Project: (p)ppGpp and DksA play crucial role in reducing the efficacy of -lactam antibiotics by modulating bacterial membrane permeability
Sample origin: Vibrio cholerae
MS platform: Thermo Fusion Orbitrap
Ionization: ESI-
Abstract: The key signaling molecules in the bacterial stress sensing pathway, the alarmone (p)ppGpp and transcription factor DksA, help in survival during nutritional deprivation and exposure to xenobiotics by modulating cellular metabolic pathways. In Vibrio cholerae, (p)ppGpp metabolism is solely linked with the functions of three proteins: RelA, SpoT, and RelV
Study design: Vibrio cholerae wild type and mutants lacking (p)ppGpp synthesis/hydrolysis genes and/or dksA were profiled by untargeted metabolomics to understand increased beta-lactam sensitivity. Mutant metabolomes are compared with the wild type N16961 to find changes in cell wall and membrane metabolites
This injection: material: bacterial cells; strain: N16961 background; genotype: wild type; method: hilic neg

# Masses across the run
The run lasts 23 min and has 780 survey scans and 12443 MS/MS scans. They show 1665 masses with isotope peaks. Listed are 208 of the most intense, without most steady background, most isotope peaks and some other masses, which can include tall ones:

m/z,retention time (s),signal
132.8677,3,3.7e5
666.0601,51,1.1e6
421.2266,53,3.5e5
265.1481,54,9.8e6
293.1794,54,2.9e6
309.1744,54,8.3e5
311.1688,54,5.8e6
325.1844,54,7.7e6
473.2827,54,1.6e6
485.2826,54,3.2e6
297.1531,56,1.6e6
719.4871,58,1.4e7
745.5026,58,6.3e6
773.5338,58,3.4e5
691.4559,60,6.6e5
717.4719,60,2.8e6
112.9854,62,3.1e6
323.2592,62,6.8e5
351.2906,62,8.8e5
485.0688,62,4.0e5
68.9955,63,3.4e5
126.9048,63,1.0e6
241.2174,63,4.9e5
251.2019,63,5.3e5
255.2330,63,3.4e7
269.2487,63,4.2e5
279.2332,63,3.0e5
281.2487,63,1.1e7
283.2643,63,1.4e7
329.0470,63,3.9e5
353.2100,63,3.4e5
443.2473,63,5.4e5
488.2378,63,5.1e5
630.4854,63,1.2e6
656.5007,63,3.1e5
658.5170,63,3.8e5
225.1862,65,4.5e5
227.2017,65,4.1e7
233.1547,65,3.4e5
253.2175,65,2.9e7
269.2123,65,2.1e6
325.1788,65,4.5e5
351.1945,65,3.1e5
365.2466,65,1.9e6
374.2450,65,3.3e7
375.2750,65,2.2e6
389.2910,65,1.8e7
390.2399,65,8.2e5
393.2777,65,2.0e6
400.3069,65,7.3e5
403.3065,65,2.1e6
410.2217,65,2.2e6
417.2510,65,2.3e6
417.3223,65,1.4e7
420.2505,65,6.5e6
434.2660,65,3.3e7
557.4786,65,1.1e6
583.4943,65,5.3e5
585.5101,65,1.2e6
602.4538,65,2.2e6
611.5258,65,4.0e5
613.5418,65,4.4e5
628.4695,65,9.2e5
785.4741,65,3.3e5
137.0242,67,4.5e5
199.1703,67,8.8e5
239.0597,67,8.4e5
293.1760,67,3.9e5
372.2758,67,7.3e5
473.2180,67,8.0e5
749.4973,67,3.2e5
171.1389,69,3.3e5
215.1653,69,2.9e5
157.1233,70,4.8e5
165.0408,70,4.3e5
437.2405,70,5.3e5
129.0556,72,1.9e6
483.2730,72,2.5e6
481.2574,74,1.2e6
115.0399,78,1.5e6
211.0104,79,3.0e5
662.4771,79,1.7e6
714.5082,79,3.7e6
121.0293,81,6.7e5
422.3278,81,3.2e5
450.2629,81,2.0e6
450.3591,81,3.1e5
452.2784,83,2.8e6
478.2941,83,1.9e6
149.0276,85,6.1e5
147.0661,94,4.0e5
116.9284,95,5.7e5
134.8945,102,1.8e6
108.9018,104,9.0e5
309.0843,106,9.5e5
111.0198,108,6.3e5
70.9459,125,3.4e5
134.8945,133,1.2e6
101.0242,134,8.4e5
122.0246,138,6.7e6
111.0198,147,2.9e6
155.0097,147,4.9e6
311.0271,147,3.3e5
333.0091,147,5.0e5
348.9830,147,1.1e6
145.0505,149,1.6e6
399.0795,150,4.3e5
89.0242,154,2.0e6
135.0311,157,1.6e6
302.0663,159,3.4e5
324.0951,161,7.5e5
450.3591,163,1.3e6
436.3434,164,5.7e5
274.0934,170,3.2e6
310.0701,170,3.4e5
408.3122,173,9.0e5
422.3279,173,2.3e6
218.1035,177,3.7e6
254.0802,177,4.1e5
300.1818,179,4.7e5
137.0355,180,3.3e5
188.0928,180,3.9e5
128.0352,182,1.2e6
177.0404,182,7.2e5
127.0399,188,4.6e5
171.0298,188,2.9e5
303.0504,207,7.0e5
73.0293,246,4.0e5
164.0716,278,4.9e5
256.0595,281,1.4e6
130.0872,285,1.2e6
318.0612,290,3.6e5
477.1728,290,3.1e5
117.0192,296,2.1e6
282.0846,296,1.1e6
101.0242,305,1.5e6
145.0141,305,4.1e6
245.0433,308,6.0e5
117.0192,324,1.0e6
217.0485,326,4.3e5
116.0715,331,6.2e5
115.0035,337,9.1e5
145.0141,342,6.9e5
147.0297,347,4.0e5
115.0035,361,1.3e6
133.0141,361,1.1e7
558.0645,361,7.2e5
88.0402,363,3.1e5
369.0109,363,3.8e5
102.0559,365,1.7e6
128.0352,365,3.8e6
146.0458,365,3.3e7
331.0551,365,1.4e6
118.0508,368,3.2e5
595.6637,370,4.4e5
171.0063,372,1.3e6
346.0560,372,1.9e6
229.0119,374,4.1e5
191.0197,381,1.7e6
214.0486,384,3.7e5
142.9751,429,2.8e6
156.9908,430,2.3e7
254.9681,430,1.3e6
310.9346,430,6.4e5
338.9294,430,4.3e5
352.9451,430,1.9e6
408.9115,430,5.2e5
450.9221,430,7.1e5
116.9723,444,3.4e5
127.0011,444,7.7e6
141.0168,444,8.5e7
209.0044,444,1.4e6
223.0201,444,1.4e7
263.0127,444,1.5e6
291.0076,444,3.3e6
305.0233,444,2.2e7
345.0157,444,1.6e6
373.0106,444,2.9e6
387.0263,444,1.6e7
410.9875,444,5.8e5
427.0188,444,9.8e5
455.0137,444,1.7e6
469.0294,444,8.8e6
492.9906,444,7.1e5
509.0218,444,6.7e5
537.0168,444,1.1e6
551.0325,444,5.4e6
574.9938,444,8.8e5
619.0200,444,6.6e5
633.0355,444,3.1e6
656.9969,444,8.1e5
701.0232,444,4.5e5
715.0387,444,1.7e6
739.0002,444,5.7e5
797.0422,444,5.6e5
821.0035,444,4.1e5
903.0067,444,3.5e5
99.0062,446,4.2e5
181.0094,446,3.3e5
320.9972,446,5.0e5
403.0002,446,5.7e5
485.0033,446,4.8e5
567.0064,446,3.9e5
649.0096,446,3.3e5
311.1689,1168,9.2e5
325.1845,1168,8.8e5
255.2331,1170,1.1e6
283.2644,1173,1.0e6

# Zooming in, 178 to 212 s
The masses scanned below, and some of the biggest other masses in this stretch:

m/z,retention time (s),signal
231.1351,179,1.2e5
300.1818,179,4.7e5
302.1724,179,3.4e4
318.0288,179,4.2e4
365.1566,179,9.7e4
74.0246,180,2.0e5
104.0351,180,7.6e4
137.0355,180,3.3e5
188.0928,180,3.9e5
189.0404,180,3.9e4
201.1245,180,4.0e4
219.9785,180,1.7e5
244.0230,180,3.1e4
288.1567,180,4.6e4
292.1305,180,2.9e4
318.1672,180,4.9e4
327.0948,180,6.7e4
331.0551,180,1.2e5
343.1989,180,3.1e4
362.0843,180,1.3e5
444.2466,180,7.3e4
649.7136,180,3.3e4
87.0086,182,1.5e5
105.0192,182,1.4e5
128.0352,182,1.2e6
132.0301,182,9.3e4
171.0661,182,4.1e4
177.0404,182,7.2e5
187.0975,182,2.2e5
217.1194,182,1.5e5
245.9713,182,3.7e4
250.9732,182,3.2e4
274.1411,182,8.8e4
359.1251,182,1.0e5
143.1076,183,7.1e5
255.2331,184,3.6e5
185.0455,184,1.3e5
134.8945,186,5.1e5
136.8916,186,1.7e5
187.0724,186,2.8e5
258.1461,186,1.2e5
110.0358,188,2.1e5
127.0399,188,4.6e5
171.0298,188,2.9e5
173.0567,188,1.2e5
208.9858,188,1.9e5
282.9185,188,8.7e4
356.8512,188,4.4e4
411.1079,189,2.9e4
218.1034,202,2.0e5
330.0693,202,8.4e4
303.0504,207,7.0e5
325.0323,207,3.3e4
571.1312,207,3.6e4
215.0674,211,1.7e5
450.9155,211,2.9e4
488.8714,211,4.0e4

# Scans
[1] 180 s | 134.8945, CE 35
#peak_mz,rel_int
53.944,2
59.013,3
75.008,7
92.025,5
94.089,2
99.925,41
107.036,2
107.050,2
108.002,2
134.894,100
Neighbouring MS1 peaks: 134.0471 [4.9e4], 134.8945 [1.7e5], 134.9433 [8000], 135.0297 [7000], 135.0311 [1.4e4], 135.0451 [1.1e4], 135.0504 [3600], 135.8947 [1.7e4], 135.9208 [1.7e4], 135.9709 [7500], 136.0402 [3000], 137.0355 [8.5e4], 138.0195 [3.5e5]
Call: No confident match or formula.

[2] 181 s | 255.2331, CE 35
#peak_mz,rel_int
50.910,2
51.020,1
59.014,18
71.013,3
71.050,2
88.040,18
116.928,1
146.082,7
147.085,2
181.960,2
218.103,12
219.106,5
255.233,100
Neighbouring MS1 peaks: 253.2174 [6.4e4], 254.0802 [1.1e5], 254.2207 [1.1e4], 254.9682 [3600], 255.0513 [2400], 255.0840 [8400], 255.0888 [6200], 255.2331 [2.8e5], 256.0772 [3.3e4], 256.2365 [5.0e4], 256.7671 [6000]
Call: C16H31O2-; most likely C16H32O2 as [M-H]-. No structure assigned.

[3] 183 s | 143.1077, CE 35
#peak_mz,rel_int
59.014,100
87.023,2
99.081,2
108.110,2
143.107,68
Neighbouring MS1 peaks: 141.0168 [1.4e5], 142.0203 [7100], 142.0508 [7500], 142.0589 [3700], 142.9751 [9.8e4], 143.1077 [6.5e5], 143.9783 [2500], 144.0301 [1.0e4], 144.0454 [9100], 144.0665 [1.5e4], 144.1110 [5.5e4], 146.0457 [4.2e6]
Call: C8H15O2-; most likely C8H16O2 as [M-H]-. No structure assigned.
Structure candidates for C8H16O2 [M-H]-, most likely first: Hexyl acetate, CCCCCCOC(C)=O (0.25); none of these (0.75)
Assigned peaks: m/z 59.014 C2H3O2- (loss of C6H12); m/z 143.107 C8H15O2- (precursor)

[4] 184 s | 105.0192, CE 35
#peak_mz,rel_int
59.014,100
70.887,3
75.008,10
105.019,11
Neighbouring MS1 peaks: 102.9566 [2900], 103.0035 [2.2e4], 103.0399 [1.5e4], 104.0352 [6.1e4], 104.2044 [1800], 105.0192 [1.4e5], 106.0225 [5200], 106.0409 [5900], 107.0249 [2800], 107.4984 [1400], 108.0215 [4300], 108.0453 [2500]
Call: Best ion formula, uncertain: C3H5O4-.
Assigned peaks: m/z 59.014 C2H3O2- (loss of CH2O2); m/z 75.008 C2H3O3- (loss of CH2O); m/z 105.019 C3H5O4- (precursor)

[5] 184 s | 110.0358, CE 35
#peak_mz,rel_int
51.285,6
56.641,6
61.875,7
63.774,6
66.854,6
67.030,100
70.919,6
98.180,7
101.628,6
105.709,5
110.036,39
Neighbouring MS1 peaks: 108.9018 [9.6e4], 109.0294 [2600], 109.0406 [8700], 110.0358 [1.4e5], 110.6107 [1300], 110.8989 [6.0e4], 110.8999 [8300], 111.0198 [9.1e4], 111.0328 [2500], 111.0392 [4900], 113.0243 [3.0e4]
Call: C4H4N3O-; most likely C4H5N3O as [M-H]-. No structure assigned. A better scan would help confirm this.
Assigned peaks: m/z 67.030 C3H3N2- (loss of HNCO); m/z 110.036 C4H4N3O- (precursor)

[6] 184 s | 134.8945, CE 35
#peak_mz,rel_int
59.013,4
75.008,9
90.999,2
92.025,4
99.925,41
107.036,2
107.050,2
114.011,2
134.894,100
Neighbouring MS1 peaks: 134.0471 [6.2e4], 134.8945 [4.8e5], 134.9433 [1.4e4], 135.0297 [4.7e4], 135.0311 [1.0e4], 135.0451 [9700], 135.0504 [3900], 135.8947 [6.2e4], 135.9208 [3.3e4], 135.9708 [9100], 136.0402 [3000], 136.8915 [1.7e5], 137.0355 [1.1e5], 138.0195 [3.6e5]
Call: Not annotated.

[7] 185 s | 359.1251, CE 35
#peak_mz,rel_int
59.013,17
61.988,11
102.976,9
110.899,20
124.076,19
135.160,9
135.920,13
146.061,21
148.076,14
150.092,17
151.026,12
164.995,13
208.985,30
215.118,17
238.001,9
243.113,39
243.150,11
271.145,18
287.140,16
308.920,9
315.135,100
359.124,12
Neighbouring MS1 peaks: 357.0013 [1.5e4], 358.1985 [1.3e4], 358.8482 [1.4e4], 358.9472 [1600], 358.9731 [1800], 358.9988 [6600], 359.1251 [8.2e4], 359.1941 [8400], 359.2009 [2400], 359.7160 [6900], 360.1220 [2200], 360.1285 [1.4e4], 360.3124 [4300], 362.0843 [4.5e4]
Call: Best ion formula, uncertain: C18H19N2O6-. A better scan would help confirm this.
Assigned peaks: m/z 59.013 C2H3O2-; m/z 124.076 C7H10NO-; m/z 146.061 C9H8NO-; m/z 148.076 C9H10NO-; m/z 150.092 C9H12NO-; m/z 215.118 C13H15N2O-; m/z 243.113 C14H15N2O2-; m/z 271.145 C16H19N2O2- (loss of C2O4); m/z 287.140 C16H19N2O3- (loss of C2O3); m/z 315.135 C17H19N2O4- (loss of CO2); m/z 359.124 C18H19N2O6- (precursor)

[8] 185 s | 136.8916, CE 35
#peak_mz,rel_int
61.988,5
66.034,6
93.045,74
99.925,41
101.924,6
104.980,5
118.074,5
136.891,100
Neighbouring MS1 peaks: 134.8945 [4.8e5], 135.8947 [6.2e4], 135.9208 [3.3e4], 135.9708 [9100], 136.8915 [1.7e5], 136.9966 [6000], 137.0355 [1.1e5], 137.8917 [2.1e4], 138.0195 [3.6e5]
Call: Unknown.

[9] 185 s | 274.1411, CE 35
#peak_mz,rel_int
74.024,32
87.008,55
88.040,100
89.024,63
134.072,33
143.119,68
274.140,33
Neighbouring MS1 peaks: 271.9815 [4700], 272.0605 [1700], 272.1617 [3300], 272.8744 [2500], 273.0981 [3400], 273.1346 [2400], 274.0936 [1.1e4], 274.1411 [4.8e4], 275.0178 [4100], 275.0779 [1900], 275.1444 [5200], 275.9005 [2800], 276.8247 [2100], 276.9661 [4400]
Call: C11H20N3O5-; most likely C11H21N3O5 as [M-H]-. No structure assigned.
Assigned peaks: m/z 74.024 C2H4NO2-; m/z 87.008 C3H3O3-; m/z 88.040 C3H6NO2-; m/z 89.024 C3H5O3-; m/z 134.072 C7H8N3-; m/z 143.119 C7H15N2O-; m/z 274.140 C11H20N3O5- (precursor)

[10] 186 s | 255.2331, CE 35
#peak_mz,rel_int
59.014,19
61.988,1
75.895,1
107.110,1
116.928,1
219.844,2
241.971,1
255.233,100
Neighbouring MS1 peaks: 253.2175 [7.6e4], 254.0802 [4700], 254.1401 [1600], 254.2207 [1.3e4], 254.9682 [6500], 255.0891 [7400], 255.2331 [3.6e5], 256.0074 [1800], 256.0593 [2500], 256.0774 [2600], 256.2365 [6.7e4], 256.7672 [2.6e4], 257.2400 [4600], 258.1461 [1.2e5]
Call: C16H31O2-; most likely C16H32O2 as [M-H]-. No structure assigned.
Assigned peaks: m/z 59.014 C2H3O2-; m/z 255.233 C16H31O2- (precursor)

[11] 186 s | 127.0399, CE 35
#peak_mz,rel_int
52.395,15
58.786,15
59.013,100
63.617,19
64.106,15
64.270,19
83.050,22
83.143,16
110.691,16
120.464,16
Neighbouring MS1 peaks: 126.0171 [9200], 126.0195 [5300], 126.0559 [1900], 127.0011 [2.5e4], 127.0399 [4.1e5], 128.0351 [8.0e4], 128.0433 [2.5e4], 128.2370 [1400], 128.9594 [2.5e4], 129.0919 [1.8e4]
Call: Best ion formula, uncertain: C6H7O3-. Much of the strong signal is not assigned to this ion.

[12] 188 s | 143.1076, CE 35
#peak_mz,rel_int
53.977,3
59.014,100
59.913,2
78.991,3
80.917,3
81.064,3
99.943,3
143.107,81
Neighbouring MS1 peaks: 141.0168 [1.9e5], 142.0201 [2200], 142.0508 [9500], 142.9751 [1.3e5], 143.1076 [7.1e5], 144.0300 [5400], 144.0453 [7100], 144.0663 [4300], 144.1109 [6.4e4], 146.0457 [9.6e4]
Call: C8H15O2-; most likely C8H16O2 as [M-H]-. No structure assigned.
Structure candidates for C8H16O2 [M-H]-, most likely first: Hexyl acetate, CCCCCCOC(C)=O (0.24); none of these (0.76)
Assigned peaks: m/z 59.014 C2H3O2- (loss of C6H12); m/z 143.107 C8H15O2- (precursor)

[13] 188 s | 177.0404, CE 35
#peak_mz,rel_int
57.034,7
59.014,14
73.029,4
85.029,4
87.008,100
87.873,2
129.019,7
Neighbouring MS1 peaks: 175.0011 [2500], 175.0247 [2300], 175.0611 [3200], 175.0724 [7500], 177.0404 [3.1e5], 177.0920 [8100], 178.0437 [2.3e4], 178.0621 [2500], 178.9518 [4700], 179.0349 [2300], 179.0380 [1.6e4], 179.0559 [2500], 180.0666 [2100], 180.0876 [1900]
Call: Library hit: 2-keto-3-deoxy-d-gluconic acid; C6H10O6; [M-H]-; O=C(O)C(=O)CC(O)C(O)CO.
Assigned peaks: m/z 57.034 C3H5O-; m/z 59.014 C2H3O2- acetate or sugar cross-ring ion; m/z 73.029 C3H5O2-; m/z 85.029 C4H5O2- (loss of C2H4O4); m/z 87.008 C3H3O3- (loss of C3H6O3); m/z 129.019 C5H5O4- (loss of CH4O2)

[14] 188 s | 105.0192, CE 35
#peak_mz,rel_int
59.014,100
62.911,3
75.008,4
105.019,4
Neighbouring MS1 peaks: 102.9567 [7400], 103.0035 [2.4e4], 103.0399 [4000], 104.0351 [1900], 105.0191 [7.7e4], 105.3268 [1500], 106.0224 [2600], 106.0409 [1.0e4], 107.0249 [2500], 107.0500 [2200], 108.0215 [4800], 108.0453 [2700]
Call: Ion formula C3H5O4-; adduct and structure open.
Assigned peaks: m/z 59.014 C2H3O2- (loss of CH2O2); m/z 105.019 C3H5O4- (precursor)

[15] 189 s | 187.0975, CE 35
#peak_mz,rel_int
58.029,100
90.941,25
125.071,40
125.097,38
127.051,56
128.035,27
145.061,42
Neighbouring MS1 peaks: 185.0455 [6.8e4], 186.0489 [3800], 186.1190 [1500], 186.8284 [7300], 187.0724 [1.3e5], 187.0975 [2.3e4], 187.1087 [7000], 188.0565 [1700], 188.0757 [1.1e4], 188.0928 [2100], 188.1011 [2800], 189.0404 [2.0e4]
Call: Ion formula C9H15O4-; adduct and structure open. A better scan would help confirm this. Much of the strong signal is not assigned to this ion. The spectrum may be mixed.

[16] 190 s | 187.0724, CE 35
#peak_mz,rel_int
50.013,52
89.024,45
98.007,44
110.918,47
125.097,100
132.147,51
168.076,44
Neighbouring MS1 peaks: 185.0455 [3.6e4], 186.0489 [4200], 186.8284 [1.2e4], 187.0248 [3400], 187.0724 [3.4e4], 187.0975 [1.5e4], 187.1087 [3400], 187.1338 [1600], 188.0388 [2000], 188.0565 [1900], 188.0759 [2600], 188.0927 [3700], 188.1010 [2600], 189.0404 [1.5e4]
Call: Best ion formula, uncertain: C7H11N2O4-. Much of the strong signal is not assigned to this ion. The spectrum may be mixed.

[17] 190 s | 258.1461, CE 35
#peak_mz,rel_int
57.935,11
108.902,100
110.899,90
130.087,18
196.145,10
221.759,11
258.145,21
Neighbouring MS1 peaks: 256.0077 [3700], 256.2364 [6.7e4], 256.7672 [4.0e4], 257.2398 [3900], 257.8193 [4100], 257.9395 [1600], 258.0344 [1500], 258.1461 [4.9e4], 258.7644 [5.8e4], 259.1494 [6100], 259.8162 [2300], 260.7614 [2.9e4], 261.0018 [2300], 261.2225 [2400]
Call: C11H20N3O4-; most likely C11H21N3O4 as [M-H]-. No structure assigned. Much of the strong signal is not assigned to this ion. The spectrum may be mixed.

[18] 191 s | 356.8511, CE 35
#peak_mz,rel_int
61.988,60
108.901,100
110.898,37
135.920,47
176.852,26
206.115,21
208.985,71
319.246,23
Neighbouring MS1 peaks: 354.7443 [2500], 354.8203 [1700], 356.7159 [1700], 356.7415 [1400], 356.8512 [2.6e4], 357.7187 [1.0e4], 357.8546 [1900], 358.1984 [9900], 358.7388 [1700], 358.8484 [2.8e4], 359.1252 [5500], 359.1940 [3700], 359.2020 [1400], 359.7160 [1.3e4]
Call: Likely inorganic or metal-containing ion.

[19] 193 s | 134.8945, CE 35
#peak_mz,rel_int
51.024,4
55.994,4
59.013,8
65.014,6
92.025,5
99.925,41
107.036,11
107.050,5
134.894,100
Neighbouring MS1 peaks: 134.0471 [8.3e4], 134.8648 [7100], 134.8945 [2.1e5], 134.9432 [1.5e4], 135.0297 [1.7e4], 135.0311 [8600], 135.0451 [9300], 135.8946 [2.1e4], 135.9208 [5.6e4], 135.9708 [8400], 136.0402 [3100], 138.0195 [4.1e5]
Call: Unassigned.

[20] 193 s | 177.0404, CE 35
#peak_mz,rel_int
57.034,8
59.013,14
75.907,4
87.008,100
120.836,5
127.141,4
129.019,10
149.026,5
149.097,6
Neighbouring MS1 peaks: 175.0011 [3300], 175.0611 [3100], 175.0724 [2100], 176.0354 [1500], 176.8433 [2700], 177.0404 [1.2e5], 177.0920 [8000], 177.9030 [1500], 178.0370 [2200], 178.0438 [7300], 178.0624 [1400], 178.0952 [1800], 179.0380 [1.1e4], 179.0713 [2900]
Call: Tentatively 2-keto-3-deoxy-d-gluconic acid, O=C(O)C(=O)CC(O)C(O)CO (C6H10O6, [M-H]-).
Structure candidates for C6H10O6 [M-H]-, most likely first: 2-keto-3-deoxy-d-gluconic acid, O=C(O)C(=O)CC(O)C(O)CO (0.65); 2,4-dihydroxy-5-(hydroxymethyl)oxolane-2-carboxylic acid, O=C(O)C1(O)CC(O)C(CO)O1 (0.04); none of these (0.31)
Assigned peaks: m/z 57.034 C3H5O-; m/z 59.013 C2H3O2-; m/z 87.008 C3H3O3- (loss of C3H6O3); m/z 129.019 C5H5O4- (loss of CH4O2)

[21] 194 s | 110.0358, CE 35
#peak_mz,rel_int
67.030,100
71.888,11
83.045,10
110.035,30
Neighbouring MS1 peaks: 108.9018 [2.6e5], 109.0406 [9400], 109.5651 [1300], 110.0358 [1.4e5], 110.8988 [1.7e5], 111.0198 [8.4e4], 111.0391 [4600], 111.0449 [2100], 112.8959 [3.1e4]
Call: C4H4N3O-; most likely C4H5N3O as [M-H]-. No structure assigned. A better scan would help confirm this.
Assigned peaks: m/z 67.030 C3H3N2- (loss of HNCO); m/z 110.035 C4H4N3O- (precursor)

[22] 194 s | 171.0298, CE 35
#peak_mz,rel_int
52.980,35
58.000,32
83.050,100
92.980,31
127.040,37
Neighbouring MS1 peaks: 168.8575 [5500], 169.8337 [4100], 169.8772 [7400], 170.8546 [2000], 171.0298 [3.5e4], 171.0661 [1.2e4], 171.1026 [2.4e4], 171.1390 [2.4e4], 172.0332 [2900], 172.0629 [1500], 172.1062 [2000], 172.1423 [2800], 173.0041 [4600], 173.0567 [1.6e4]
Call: C7H7O5-; most likely C7H8O5 as [M-H]-. No structure assigned. The spectrum may be mixed.
Structure candidates for C7H8O5 [M-H]-, most likely first: 2-oxohept-4-enedioate, O=C(O)CC=CCC(=O)C(=O)O (0.18); 2-hydroxy-5-methyl-cis,cis-muconic acid, CC(=CC=C(O)C(=O)O)C(=O)O (0.13); none of these (0.69)
Assigned peaks: m/z 83.050 C5H7O- (loss of C2O4); m/z 127.040 C6H7O3- (loss of CO2)

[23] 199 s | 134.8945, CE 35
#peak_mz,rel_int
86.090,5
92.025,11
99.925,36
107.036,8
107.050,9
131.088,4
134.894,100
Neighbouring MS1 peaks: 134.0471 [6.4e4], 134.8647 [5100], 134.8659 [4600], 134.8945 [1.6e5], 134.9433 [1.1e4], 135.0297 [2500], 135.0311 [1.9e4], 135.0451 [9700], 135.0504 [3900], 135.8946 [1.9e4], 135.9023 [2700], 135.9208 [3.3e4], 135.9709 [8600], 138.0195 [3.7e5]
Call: No confident match or formula.

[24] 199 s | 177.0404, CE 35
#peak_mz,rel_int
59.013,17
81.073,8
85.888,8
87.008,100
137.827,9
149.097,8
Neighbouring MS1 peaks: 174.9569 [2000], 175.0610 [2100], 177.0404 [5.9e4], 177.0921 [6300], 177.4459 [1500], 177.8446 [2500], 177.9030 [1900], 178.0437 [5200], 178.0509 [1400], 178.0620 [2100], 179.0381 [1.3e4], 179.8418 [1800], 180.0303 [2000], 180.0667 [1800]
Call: C6H9O6-; most likely C6H10O6 as [M-H]-. No structure assigned.
Structure candidates for C6H10O6 [M-H]-, most likely first: Glucosone, O=CC(=O)C(O)C(O)C(O)CO (0.18); 2,3,4-trihydroxy-5-(hydroxymethyl)oxolane-2-carbaldehyde, O=CC1(O)OC(CO)C(O)C1O (0.06); 2,4-dihydroxy-5-(hydroxymethyl)oxolane-2-carboxylic acid, O=C(O)C1(O)CC(O)C(CO)O1 (0.05); [(2R,3S,4R)-3,4,5-trihydroxy-1-oxopentan-2-yl] formate, O=COC(C=O)C(O)C(O)CO (0.05); 2-keto-3-deoxy-d-gluconic acid, O=C(O)C(=O)CC(O)C(O)CO (0.04); none of these (0.62)
Assigned peaks: m/z 59.013 C2H3O2-; m/z 87.008 C3H3O3- (loss of C3H6O3)

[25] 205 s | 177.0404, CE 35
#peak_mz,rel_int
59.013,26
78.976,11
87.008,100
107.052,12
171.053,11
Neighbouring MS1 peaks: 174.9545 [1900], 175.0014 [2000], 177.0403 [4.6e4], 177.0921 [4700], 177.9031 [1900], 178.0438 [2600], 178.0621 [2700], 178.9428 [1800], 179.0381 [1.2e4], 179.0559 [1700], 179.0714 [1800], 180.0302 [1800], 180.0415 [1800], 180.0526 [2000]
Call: Ion formula C6H9O6-; adduct and structure open.
Assigned peaks: m/z 59.013 C2H3O2-; m/z 87.008 C3H3O3- (loss of C3H6O3)

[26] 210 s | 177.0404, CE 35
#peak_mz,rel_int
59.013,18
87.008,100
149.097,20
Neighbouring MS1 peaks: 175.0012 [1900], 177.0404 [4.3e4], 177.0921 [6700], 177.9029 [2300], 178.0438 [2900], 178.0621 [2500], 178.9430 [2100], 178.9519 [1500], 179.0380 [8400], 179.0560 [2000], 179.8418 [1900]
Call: Ion formula C6H9O6-; adduct and structure open.
Assigned peaks: m/z 59.013 C2H3O2-; m/z 87.008 C3H3O3- (loss of C3H6O3)

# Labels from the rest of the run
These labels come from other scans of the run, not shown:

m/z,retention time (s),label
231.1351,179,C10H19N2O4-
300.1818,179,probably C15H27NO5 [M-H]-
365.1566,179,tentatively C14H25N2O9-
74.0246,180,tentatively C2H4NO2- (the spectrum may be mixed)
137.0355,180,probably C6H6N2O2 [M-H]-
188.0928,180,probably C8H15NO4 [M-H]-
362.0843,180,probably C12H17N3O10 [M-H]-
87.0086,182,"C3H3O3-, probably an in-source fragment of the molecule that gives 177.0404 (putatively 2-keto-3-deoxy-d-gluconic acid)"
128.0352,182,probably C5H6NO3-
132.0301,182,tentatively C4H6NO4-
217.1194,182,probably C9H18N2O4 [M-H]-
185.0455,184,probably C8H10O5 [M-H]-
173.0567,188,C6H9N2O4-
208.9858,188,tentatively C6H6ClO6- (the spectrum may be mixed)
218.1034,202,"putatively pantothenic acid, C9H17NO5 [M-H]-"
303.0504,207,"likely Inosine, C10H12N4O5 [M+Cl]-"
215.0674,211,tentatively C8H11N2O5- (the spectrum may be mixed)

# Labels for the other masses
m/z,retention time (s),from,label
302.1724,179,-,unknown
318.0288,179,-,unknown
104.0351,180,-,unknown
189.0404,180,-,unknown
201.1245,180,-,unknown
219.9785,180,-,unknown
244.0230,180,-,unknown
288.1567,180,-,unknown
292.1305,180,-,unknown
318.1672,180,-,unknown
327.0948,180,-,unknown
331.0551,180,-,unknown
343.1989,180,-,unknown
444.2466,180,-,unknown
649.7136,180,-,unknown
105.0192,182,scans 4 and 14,tentatively C3H5O4-
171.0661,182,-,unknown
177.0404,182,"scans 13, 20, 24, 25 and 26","putatively 2-keto-3-deoxy-d-gluconic acid, C6H10O6 [M-H]-"
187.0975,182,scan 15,probably C9H15O4- (the spectrum may be mixed)
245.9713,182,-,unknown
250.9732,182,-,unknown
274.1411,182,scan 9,probably C11H21N3O5 [M-H]-
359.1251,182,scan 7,tentatively C18H19N2O6-
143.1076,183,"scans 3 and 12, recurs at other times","probably C8H16O2 [M-H]- (perhaps background, or a peak's tail)"
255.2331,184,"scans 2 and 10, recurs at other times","probably C16H32O2 [M-H]- (perhaps background, or a peak's tail)"
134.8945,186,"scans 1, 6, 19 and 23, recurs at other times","unknown (perhaps background, or a peak's tail)"
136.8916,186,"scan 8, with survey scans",probably an isotope peak of 134.8945
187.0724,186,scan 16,tentatively C7H11N2O4- (the spectrum may be mixed)
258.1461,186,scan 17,probably C11H21N3O4 [M-H]- (the spectrum may be mixed)
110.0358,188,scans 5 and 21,probably C4H5N3O [M-H]-
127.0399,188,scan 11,tentatively C6H7O3- (the spectrum may be mixed)
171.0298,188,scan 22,probably C7H8O5 [M-H]- (the spectrum may be mixed)
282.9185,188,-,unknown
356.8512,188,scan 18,probably an inorganic or metal-containing ion
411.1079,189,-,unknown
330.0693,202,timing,probably [M+NO3]- of the molecule that gives 303.0504 (likely Inosine)
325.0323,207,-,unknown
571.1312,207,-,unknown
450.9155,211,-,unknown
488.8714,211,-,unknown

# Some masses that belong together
- At 182 s, 2 masses probably come from one molecule, putatively 2-keto-3-deoxy-d-gluconic acid (C6H10O6): 177.0404 [M-H]- and 87.0086 fragment.
- At 207 s, 2 masses probably come from one molecule, likely Inosine (C10H12N4O5): 303.0504 [M+Cl]- and 330.0693 [M+NO3]-.